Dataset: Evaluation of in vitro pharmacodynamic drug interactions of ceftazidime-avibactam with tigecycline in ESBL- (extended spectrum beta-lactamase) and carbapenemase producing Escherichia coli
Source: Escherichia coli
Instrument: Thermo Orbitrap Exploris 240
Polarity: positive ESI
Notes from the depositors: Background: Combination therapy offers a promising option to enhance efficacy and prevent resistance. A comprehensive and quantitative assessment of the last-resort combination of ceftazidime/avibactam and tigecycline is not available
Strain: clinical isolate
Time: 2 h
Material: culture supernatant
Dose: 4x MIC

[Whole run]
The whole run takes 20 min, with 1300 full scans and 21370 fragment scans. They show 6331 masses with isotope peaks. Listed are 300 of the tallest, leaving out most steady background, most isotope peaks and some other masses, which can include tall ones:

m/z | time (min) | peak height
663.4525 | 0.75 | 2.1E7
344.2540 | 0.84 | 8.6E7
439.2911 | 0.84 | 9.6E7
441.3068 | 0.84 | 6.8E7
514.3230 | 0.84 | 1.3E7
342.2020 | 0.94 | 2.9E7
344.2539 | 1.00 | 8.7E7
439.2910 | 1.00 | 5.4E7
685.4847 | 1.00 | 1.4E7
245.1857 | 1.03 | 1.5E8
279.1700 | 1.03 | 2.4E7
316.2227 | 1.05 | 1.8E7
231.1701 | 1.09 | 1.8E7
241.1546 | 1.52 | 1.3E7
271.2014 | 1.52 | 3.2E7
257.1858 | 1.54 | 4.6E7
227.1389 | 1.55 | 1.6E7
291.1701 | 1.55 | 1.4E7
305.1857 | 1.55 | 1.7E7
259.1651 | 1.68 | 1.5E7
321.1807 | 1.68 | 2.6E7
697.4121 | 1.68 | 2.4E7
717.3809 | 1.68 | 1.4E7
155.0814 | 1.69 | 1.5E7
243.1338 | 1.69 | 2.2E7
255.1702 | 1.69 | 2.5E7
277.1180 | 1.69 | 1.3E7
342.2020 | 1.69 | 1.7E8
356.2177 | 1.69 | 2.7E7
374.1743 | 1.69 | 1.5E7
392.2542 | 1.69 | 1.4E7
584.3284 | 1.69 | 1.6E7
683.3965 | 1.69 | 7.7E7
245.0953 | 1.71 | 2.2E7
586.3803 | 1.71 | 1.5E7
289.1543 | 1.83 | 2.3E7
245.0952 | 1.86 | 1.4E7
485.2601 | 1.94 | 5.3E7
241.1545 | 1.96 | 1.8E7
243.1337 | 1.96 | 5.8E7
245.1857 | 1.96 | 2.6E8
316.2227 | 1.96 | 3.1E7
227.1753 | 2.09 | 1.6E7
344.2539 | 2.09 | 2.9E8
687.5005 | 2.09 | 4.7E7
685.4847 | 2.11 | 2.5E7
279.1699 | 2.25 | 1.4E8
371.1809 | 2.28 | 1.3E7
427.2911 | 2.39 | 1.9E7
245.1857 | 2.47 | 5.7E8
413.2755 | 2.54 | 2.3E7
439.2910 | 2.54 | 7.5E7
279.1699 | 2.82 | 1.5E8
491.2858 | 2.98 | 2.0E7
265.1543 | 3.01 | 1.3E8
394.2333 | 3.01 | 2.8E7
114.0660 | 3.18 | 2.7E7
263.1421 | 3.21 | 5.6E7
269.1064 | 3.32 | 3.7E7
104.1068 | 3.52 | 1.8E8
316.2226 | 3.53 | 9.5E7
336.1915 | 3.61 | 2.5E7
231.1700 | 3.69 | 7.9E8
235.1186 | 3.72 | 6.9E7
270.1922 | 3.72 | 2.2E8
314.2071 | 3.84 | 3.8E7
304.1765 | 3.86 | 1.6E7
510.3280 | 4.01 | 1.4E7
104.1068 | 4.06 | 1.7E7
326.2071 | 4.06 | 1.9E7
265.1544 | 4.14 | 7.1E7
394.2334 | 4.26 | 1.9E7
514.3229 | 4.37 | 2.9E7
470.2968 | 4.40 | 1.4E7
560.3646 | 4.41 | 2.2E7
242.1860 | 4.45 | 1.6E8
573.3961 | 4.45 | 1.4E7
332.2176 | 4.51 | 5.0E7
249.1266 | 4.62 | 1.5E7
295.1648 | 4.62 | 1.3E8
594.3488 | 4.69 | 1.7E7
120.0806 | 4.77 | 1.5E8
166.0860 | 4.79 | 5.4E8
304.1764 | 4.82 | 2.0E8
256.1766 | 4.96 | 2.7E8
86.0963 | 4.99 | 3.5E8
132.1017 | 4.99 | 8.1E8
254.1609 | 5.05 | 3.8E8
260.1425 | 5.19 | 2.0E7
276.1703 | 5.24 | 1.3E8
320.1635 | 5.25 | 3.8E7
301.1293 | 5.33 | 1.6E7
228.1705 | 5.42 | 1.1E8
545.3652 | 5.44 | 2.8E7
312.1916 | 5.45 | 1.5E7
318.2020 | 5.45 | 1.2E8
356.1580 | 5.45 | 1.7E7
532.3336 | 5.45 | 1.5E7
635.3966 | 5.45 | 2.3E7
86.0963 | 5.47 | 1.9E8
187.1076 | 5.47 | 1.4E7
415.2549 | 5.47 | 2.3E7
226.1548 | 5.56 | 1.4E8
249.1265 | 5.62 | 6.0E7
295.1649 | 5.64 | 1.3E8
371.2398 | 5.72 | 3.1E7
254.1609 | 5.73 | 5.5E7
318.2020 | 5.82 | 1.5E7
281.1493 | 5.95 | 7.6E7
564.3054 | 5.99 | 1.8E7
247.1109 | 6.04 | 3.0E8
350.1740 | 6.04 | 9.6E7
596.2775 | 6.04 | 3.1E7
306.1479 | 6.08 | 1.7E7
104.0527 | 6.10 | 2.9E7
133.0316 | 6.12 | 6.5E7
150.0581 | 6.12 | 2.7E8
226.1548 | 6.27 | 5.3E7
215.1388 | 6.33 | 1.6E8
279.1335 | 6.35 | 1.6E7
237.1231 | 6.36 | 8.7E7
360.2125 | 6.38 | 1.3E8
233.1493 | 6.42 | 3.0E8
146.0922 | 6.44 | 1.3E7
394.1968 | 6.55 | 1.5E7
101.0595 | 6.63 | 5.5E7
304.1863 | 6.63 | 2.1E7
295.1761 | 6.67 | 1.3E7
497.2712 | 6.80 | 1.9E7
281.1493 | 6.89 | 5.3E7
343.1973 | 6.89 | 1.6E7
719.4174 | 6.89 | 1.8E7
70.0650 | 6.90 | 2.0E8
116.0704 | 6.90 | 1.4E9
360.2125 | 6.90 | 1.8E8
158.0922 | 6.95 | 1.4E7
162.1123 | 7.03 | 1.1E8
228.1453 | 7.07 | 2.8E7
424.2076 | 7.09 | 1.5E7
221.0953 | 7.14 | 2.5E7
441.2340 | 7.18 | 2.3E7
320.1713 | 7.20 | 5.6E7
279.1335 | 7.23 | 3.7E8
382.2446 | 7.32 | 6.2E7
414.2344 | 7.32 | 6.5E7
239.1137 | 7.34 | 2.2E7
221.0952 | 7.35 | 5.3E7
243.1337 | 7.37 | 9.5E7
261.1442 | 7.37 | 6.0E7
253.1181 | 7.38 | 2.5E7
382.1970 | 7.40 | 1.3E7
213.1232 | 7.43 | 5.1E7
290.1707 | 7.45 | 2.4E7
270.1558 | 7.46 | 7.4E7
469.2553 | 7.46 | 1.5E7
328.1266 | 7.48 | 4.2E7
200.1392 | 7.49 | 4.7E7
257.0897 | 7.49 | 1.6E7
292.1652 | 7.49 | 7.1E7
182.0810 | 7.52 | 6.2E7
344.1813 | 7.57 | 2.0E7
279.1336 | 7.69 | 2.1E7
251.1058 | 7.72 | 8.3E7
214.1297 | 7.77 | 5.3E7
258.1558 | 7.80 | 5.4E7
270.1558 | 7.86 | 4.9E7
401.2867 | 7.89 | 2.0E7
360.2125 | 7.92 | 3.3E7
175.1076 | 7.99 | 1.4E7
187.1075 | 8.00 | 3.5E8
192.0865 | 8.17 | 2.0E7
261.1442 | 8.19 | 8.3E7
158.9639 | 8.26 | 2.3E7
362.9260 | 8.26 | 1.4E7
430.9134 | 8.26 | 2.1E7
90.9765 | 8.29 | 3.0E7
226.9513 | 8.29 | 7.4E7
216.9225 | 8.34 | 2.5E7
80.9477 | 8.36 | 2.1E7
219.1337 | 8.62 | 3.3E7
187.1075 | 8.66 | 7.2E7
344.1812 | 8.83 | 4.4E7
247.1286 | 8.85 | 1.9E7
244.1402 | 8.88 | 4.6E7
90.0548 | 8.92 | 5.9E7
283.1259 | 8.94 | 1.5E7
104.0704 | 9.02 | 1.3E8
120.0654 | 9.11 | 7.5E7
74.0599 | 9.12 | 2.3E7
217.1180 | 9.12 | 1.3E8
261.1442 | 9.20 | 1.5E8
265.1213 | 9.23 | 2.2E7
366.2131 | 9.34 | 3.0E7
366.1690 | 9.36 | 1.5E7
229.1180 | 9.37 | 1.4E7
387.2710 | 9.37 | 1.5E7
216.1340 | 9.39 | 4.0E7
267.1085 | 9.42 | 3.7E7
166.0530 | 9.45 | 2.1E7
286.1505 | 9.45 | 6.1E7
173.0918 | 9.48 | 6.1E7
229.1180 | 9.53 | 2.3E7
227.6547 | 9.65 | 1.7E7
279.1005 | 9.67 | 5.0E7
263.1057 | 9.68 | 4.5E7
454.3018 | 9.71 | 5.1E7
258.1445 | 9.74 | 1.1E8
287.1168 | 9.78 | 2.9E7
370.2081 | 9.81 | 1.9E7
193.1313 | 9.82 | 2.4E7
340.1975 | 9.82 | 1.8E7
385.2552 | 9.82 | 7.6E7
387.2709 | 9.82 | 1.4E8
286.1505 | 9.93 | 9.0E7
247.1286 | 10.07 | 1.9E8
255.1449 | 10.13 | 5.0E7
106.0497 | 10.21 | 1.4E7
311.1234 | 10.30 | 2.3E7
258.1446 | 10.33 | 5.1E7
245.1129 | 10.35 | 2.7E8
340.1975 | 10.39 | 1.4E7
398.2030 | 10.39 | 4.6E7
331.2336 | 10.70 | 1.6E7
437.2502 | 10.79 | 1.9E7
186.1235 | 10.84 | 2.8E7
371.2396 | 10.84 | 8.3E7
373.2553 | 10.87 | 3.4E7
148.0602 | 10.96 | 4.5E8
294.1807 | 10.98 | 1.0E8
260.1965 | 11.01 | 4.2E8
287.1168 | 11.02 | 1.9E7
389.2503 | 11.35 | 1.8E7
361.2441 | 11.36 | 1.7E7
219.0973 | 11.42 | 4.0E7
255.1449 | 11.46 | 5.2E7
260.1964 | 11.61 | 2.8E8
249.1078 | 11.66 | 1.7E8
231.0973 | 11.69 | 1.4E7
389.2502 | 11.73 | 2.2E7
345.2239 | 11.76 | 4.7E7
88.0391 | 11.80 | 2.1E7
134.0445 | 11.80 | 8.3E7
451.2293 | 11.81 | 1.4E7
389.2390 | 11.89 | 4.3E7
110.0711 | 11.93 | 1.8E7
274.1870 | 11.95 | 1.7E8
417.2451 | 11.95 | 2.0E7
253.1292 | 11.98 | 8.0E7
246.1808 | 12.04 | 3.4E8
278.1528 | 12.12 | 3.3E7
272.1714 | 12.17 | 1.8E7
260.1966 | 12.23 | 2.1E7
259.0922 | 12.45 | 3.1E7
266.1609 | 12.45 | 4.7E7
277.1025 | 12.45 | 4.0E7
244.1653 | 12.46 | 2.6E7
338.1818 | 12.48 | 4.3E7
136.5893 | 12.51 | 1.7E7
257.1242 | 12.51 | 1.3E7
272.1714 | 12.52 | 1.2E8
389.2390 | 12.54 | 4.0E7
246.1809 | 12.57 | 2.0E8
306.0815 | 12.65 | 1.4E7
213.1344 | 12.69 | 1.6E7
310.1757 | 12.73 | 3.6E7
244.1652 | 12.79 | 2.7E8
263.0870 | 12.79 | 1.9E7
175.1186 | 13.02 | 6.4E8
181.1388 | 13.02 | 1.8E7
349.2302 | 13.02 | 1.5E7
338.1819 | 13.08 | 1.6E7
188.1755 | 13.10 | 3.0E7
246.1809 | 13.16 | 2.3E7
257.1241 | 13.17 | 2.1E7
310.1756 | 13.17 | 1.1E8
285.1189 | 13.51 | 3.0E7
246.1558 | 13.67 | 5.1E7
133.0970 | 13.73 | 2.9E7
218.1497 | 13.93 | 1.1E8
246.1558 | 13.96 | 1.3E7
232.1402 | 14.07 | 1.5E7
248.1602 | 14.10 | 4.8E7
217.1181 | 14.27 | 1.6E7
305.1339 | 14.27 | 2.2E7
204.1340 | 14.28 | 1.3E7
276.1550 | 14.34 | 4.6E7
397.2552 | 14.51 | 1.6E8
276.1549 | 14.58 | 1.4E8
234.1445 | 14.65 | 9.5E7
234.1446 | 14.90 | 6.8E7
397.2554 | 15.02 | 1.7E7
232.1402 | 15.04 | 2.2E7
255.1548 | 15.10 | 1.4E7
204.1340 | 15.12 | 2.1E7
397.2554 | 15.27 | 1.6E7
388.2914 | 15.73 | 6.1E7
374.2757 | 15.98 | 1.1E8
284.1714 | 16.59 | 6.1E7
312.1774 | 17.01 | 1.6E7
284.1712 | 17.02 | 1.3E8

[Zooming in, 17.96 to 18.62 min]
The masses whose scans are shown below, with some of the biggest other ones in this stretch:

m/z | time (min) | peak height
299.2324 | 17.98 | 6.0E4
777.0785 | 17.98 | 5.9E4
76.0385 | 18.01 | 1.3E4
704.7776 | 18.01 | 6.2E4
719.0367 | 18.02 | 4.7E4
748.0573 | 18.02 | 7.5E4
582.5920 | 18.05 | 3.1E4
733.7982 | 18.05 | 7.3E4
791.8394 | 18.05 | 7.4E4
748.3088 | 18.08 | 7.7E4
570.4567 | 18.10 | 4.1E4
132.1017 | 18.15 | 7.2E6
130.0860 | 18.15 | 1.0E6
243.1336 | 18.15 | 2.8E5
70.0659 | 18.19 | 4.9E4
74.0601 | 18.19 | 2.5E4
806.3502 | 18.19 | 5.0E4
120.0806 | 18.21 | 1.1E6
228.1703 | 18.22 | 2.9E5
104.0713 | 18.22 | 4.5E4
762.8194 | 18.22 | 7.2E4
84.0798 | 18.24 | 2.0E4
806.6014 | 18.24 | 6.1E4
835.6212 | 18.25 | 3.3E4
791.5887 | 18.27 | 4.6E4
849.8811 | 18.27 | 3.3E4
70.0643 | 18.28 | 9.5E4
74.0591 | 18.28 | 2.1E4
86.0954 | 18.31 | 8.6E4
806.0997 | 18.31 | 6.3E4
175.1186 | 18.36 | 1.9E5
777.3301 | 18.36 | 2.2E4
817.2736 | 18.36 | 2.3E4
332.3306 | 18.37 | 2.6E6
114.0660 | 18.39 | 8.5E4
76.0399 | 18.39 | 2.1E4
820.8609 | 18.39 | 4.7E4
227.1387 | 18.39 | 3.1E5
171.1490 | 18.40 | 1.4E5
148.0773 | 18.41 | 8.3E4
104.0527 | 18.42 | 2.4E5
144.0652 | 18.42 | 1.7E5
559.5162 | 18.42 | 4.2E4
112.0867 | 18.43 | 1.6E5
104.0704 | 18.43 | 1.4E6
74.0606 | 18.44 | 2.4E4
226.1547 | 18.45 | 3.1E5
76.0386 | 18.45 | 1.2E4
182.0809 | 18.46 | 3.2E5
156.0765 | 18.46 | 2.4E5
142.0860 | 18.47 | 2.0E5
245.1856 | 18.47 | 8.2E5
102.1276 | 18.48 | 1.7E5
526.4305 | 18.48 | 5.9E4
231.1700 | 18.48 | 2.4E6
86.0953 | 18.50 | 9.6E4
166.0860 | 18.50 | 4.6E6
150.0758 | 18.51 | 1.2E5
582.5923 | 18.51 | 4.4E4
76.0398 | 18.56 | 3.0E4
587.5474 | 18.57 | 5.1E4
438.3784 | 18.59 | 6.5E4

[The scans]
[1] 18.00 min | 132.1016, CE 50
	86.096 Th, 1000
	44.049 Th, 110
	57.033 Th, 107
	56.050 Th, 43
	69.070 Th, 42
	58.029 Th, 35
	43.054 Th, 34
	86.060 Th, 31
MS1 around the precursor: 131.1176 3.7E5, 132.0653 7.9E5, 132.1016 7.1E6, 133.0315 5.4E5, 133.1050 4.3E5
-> C6H13NO2, [M+H]+: Leucine or an isomer (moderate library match). C(N)(CC(C)C)C(=O)O Alternative with the same formula: Norleucine (CCCCC(N)C(=O)O). Class: Organic acids and derivatives / Carboxylic acids and derivatives.
Peak formulas, by exact mass:
86.096 C5H12N+ loss of CH2O2
69.070 C5H9+ loss of CH5NO2
44.049 C2H6N+ loss of C4H8O2
43.054 C3H7+ loss of C3H7NO2

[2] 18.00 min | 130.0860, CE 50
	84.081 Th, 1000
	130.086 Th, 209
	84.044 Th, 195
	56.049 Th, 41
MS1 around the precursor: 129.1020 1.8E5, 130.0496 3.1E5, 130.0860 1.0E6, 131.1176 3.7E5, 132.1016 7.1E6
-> The ion is C6H12NO2+. Class: Carboxylic acids and derivatives.
Peak formulas, by exact mass:
130.086 C6H12NO2+ (precursor)
84.081 C5H10N+ loss of CH2O2
84.044 C4H6NO+ loss of C2H6O
56.049 C3H6N+ loss of C3H6O2

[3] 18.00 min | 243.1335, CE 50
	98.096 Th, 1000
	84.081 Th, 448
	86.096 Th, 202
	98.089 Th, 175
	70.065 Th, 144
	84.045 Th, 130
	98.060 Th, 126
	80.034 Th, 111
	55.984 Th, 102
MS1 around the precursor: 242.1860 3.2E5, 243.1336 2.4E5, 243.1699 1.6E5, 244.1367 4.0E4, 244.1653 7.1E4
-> The ion is C11H19N2O4+.
Peak formulas, by exact mass:
98.096 C6H12N+
98.060 C5H8NO+
86.096 C5H12N+
84.081 C5H10N+
84.045 C4H6NO+
80.034 CH6NO3+
70.065 C4H8N+

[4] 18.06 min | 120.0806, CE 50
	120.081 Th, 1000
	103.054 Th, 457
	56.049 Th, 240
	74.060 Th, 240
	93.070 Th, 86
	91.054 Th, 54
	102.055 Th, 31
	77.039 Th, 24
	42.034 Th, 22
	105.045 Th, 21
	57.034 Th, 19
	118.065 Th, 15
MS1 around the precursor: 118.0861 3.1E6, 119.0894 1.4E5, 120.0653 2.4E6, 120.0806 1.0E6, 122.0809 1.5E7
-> The ion is C8H10N+. Possibly formed in the source.
Peak formulas, by exact mass:
120.081 C8H10N+ (precursor)
103.054 C8H7+ loss of NH3
93.070 C7H9+ loss of HCN
91.054 C7H7+ loss of CH3N
77.039 C6H5+ loss of C2H5N
56.049 C3H6N+ loss of C5H4
42.034 C2H4N+ loss of C6H6

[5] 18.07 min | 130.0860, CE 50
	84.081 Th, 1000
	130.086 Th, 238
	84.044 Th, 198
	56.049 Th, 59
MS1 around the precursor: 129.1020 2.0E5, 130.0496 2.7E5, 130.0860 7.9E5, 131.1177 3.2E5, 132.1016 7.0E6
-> The ion is C6H12NO2+. Class: Carboxylic acids and derivatives.
Peak formulas, by exact mass:
130.086 C6H12NO2+ (precursor)
84.081 C5H10N+ loss of CH2O2
84.044 C4H6NO+ loss of C2H6O
56.049 C3H6N+ loss of C3H6O2

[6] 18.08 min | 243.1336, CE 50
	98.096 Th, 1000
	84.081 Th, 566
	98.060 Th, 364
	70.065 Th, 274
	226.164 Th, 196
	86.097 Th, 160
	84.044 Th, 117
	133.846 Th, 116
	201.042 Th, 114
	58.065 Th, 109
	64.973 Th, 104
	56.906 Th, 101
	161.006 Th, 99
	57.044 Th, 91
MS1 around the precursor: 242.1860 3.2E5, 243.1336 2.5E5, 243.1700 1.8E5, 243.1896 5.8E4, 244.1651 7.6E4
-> The ion is C11H19N2O4+.
Peak formulas, by exact mass:
98.096 C6H12N+
98.060 C5H8NO+
86.097 C5H12N+
84.081 C5H10N+
84.044 C4H6NO+
70.065 C4H8N+
58.065 C3H8N+
57.044 C2H5N2+

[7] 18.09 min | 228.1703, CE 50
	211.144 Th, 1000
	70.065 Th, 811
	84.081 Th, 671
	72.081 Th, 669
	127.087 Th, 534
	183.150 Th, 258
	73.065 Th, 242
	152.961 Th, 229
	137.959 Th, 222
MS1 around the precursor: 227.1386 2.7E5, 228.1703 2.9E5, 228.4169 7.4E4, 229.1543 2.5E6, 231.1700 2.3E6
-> The ion is C11H22N3O2+.
Peak formulas, by exact mass:
211.144 C11H19N2O2+ loss of NH3
183.150 C10H19N2O+ loss of CH3NO
127.087 C6H11N2O+
84.081 C5H10N+
73.065 C4H9O+
72.081 C4H10N+
70.065 C4H8N+

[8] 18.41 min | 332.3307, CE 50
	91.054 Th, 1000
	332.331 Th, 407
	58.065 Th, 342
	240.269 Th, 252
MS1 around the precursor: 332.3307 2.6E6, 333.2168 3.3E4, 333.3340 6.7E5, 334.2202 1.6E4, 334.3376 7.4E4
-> Benzyl-dimethyl-tetradecylammonium, CCCCCCCCCCCCCC[N+](C)(C)Cc1ccccc1 or a close isomer (C23H42N, [M]+). Class: Benzene and substituted derivatives.
Peak formulas, by exact mass:
332.331 C23H42N+ (precursor)
240.269 C16H34N+ loss of C7H8
91.054 C7H7+
58.065 C3H8N+

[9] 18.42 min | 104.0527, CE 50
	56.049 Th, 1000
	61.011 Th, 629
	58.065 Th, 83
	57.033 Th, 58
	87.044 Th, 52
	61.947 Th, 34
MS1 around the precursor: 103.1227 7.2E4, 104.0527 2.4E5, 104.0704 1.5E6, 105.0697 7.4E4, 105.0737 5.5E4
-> The ion is C4H10NS+. Possibly formed in the source.
Peak formulas, by exact mass:
61.011 C2H5S+ loss of C2H5N
58.065 C3H8N+ loss of CH2S
56.049 C3H6N+ loss of CH4S

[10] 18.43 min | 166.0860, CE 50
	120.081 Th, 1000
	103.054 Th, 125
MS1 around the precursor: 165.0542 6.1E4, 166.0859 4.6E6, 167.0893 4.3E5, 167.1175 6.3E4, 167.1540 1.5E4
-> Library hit: Phenylalanine; C9H11NO2; [M+H]+; NC(Cc1ccccc1)C(=O)O. Compound class: Carboxylic acids and derivatives.
Peak formulas, by exact mass:
120.081 C8H10N+ loss of CH2O2
103.054 C8H7+ loss of CH5NO2

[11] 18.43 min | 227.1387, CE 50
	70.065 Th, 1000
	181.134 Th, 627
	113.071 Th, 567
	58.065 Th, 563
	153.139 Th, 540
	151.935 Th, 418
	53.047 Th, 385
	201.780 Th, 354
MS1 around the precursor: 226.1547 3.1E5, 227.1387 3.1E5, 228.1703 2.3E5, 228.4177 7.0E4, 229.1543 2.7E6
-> The ion is C11H19N2O3+.
Peak formulas, by exact mass:
181.134 C10H17N2O+ loss of CH2O2
153.139 C9H17N2+ loss of C2H2O3
113.071 C5H9N2O+
70.065 C4H8N+
58.065 C3H8N+

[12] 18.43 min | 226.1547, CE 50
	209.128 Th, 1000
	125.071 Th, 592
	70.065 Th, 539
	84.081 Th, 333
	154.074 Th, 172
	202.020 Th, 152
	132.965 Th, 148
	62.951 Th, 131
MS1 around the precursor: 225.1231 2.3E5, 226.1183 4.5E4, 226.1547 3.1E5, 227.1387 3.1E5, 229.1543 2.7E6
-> C11H20N3O2+; most likely C11H19N3O2 as [M+H]+. No structure assigned. Class: Carboxylic acids and derivatives.
Peak formulas, by exact mass:
209.128 C11H17N2O2+ loss of NH3
154.074 C7H10N2O2+•
125.071 C6H9N2O+
84.081 C5H10N+
70.065 C4H8N+

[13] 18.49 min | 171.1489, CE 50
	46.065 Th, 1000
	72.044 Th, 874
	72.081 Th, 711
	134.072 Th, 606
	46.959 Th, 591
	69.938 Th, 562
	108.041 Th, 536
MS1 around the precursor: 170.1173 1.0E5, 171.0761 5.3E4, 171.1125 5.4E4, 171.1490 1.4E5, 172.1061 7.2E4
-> C9H19N2O+; most likely C9H18N2O as [M+H]+. No structure assigned.
Possible structures for C9H18N2O [M+H]+ (probability):
CC(C)C(N)C(=O)N1CCCC1 0.14
none of these 0.86
Peak formulas, by exact mass:
72.081 C4H10N+ loss of C5H9NO
72.044 C3H6NO+ loss of C6H13N
46.065 C2H8N+

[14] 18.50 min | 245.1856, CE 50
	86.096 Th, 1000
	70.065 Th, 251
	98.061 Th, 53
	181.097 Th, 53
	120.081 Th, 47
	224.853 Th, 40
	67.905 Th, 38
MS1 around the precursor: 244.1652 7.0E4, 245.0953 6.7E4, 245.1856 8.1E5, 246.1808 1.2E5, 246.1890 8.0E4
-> [M+H]+ of C12H24N2O3; a weak lead is H-Leu-Ile-OH, CCC(C)C(NC(=O)C(N)CC(C)C)C(=O)O or something close to it. Class: Carboxylic acids and derivatives.
Peak formulas, by exact mass:
120.081 C8H10N+
98.061 C5H8NO+
86.096 C5H12N+
70.065 C4H8N+

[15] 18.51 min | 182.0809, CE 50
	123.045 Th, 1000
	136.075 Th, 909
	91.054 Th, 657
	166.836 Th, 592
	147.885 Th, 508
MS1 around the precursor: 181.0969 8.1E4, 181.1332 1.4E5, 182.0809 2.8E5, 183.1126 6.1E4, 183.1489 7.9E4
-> [M+H]+ of C9H11NO3; a weak lead is Tyrosine, NC(Cc1ccc(O)cc1)C(=O)O or something close to it.
Possible structures for C9H11NO3 [M+H]+ (probability):
Tyrosine, NC(Cc1ccc(O)cc1)C(=O)O 0.37
3-Hydroxyphenylalanine, NC(Cc1cccc(O)c1)C(=O)O 0.05
none of these 0.58
Peak formulas, by exact mass:
136.075 C8H10NO+ loss of CH2O2
123.045 C7H7O2+ loss of C2H5NO
91.054 C7H7+ loss of C2H5NO3

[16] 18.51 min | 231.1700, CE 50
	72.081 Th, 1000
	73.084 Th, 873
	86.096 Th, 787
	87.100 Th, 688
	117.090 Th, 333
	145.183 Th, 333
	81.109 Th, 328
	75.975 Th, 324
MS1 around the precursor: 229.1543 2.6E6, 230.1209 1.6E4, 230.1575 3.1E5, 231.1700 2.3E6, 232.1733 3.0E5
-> C11H23N2O3+; most likely C11H22N2O3 as [M+H]+. No structure assigned.

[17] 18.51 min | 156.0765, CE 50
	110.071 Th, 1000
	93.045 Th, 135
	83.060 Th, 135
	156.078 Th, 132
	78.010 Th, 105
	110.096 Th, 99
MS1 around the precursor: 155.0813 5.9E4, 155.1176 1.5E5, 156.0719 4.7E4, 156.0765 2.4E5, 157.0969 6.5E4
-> C6H10N3O2+; most likely C6H9N3O2 as [M+H]+. No structure assigned.
Possible structures for C6H9N3O2 [M+H]+ (probability):
histidine, NC(Cc1c[nH]cn1)C(=O)O 0.37
none of these 0.63
Peak formulas, by exact mass:
156.078 C6H10N3O2+ (precursor)
110.071 C5H8N3+ loss of CH2O2
93.045 C5H5N2+ loss of CH5NO2
83.060 C4H7N2+ loss of C2H3NO2

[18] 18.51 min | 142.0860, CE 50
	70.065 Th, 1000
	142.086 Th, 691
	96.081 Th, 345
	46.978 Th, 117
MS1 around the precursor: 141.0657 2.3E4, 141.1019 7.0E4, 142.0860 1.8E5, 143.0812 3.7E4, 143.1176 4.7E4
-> C7H12NO2+; most likely C7H11NO2 as [M+H]+. No structure assigned.
Peak formulas, by exact mass:
142.086 C7H12NO2+ (precursor)
96.081 C6H10N+ loss of CH2O2
70.065 C4H8N+ loss of C3H4O2

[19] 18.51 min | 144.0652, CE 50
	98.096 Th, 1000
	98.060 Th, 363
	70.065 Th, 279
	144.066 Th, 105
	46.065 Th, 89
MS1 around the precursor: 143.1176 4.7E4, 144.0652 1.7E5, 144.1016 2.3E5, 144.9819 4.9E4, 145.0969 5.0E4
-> The ion is C6H10NO3+. The spectrum may be mixed.

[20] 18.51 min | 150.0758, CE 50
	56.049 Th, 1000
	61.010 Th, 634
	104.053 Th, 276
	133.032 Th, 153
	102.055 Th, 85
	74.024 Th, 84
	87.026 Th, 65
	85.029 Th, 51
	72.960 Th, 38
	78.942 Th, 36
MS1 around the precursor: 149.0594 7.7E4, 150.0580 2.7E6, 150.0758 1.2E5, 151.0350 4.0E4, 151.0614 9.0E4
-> C5H12NO4+; most likely C5H11NO4 as [M+H]+. No structure assigned. Much of the strong signal is not assigned to this ion. The spectrum may be mixed.

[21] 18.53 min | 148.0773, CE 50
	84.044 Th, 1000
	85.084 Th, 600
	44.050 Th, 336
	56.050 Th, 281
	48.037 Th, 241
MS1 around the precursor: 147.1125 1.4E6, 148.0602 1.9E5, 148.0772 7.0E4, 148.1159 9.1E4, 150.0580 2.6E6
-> By mass alone: 56.050 C3H6N+, 44.050 C2H6N+. No confident formula. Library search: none. The spectrum may be mixed.

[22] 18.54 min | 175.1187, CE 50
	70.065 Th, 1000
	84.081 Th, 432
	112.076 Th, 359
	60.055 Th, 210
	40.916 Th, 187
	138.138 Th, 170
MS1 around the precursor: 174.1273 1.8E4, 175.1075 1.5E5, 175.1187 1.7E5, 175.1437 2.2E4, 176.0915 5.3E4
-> [M+H]+ of C6H14N4O2, probably Arginine, NC(N)=NCCCC(N)C(=O)O. Class: Carboxylic acids and derivatives. The spectrum may be mixed.
Possible structures for C6H14N4O2 [M+H]+ (probability):
Arginine, NC(N)=NCCCC(N)C(=O)O 0.73
none of these 0.27
Peak formulas, by exact mass:
84.081 C5H10N+ loss of CH5N3O2
70.065 C4H8N+

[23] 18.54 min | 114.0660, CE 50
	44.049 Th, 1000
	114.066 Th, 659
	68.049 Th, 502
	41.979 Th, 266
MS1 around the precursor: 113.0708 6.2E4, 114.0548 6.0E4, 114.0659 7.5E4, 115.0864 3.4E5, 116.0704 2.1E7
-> C4H8N3O+; most likely C4H7N3O as [M+H]+. No structure assigned. The spectrum may be mixed.
Possible structures for C4H7N3O [M+H]+ (probability):
Creatinine, CN1CC(=O)NC1=N 0.34
none of these 0.66
Peak formulas, by exact mass:
114.066 C4H8N3O+ (precursor)
44.049 C2H6N+ loss of C2H2N2O

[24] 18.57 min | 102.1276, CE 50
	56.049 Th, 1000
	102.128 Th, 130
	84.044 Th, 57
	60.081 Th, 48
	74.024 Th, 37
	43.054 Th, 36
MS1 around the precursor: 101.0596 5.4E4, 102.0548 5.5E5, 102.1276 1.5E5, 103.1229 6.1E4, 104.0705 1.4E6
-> The ion is C6H16N+. The spectrum may be mixed.

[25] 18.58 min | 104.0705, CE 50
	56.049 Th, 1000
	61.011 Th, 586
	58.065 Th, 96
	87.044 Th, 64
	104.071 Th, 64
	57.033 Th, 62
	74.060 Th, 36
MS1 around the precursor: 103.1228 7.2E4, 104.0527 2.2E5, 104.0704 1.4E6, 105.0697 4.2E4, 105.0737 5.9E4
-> C4H10NO2+; most likely C4H9NO2 as [M+H]+. No structure assigned.
Possible structures for C4H9NO2 [M+H]+ (probability):
(3-aminooxetan-3-yl)methanol, NC1(CO)COC1 0.11
none of these 0.89
Peak formulas, by exact mass:
104.071 C4H10NO2+ (precursor)
87.044 C4H7O2+ loss of NH3
58.065 C3H8N+ loss of CH2O2
57.033 C3H5O+ loss of CH5NO
56.049 C3H6N+ loss of CH4O2

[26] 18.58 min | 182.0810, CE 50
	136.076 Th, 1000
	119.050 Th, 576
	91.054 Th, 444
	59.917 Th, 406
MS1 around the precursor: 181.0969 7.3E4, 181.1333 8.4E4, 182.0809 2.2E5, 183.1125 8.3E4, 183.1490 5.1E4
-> C9H12NO3+; most likely C9H11NO3 as [M+H]+. No structure assigned.
Peak formulas, by exact mass:
136.076 C8H10NO+ loss of CH2O2
119.050 C8H7O+ loss of CH5NO2
91.054 C7H7+ loss of C2H5NO3

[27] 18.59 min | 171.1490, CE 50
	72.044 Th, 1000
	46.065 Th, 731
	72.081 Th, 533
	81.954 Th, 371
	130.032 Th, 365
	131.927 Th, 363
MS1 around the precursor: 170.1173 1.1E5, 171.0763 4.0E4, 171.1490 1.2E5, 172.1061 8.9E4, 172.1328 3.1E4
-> Best ion formula, uncertain: C9H19N2O+.
Peak formulas, by exact mass:
72.081 C4H10N+ loss of C5H9NO
72.044 C3H6NO+ loss of C6H13N
46.065 C2H8N+

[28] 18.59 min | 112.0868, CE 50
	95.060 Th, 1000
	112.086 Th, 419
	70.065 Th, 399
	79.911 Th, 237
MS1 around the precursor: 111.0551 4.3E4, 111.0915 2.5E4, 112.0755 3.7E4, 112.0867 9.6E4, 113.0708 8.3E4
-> C5H10N3+; most likely C5H9N3 as [M+H]+. No structure assigned.
Possible structures for C5H9N3 [M+H]+ (probability):
Betazole, NCCc1ccn[nH]1 0.14
none of these 0.86
Peak formulas, by exact mass:
112.086 C5H10N3+ (precursor)
95.060 C5H7N2+ loss of NH3
70.065 C4H8N+ loss of CH2N2

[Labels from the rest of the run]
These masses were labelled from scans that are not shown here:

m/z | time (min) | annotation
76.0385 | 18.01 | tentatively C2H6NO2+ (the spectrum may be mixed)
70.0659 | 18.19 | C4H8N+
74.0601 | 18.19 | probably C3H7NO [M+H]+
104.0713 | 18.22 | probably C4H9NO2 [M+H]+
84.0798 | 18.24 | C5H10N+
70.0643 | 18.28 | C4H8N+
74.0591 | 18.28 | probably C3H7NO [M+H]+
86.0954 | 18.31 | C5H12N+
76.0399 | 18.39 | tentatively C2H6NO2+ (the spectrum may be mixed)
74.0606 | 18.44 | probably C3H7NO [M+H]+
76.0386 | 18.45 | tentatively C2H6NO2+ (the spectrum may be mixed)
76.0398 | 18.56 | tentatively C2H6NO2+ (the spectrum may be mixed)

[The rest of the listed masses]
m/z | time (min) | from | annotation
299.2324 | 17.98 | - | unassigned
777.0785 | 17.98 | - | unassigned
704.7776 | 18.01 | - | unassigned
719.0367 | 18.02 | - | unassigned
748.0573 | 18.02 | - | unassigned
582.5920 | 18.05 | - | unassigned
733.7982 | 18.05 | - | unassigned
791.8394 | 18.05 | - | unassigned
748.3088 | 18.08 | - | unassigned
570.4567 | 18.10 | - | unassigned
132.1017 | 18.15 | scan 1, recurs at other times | tentatively Leucine or an isomer, C6H13NO2 [M+H]+ (perhaps background, or a peak's tail)
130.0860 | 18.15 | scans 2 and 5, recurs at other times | C6H12NO2+ (perhaps background, or a peak's tail)
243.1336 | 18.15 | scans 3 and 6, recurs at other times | C11H19N2O4+ (perhaps background, or a peak's tail)
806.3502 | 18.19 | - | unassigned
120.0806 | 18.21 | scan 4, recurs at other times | C8H10N+ (perhaps background, or a peak's tail)
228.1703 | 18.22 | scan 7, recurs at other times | C11H22N3O2+ (perhaps background, or a peak's tail)
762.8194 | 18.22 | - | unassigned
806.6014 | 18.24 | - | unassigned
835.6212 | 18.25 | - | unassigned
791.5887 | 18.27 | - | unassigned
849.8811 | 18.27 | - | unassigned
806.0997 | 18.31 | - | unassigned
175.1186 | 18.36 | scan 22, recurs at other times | likely Arginine, C6H14N4O2 [M+H]+ (the spectrum may be mixed) (perhaps background, or a peak's tail)
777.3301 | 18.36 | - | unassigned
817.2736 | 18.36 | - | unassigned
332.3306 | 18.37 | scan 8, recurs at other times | Benzyl-dimethyl-tetradecylammonium or an isomer, C23H42N [M]+, usually a lab contaminant (perhaps background, or a peak's tail)
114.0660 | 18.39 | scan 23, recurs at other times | probably C4H7N3O [M+H]+ (the spectrum may be mixed) (perhaps background, or a peak's tail)
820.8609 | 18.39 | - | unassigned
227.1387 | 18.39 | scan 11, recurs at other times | C11H19N2O3+ (perhaps background, or a peak's tail)
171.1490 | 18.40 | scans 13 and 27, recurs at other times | probably C9H18N2O [M+H]+ (perhaps background, or a peak's tail)
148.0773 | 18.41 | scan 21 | unassigned
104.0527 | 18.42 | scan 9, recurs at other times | C4H10NS+ (perhaps background, or a peak's tail)
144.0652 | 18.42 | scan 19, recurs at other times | probably C6H10NO3+ (the spectrum may be mixed) (perhaps background, or a peak's tail)
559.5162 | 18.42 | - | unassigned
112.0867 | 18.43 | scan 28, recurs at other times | probably C5H9N3 [M+H]+ (perhaps background, or a peak's tail)
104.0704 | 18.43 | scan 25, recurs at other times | probably C4H9NO2 [M+H]+ (perhaps background, or a peak's tail)
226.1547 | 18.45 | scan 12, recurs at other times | probably C11H19N3O2 [M+H]+ (perhaps background, or a peak's tail)
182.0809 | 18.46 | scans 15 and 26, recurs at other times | tentatively Tyrosine or an isomer, C9H11NO3 [M+H]+ (perhaps background, or a peak's tail)
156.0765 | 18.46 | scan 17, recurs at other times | probably C6H9N3O2 [M+H]+ (perhaps background, or a peak's tail)
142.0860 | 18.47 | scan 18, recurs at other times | probably C7H11NO2 [M+H]+ (perhaps background, or a peak's tail)
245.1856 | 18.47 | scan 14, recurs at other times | tentatively H-Leu-Ile-OH or an isomer, C12H24N2O3 [M+H]+ (perhaps background, or a peak's tail)
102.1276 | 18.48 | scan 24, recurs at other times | probably C6H16N+ (the spectrum may be mixed) (perhaps background, or a peak's tail)
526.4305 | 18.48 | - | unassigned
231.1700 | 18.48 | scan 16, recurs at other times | probably C11H22N2O3 [M+H]+ (perhaps background, or a peak's tail)
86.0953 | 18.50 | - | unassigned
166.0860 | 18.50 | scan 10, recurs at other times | putatively Phenylalanine, C9H11NO2 [M+H]+ (perhaps background, or a peak's tail)
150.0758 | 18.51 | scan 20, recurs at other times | probably C5H11NO4 [M+H]+ (the spectrum may be mixed) (perhaps background, or a peak's tail)
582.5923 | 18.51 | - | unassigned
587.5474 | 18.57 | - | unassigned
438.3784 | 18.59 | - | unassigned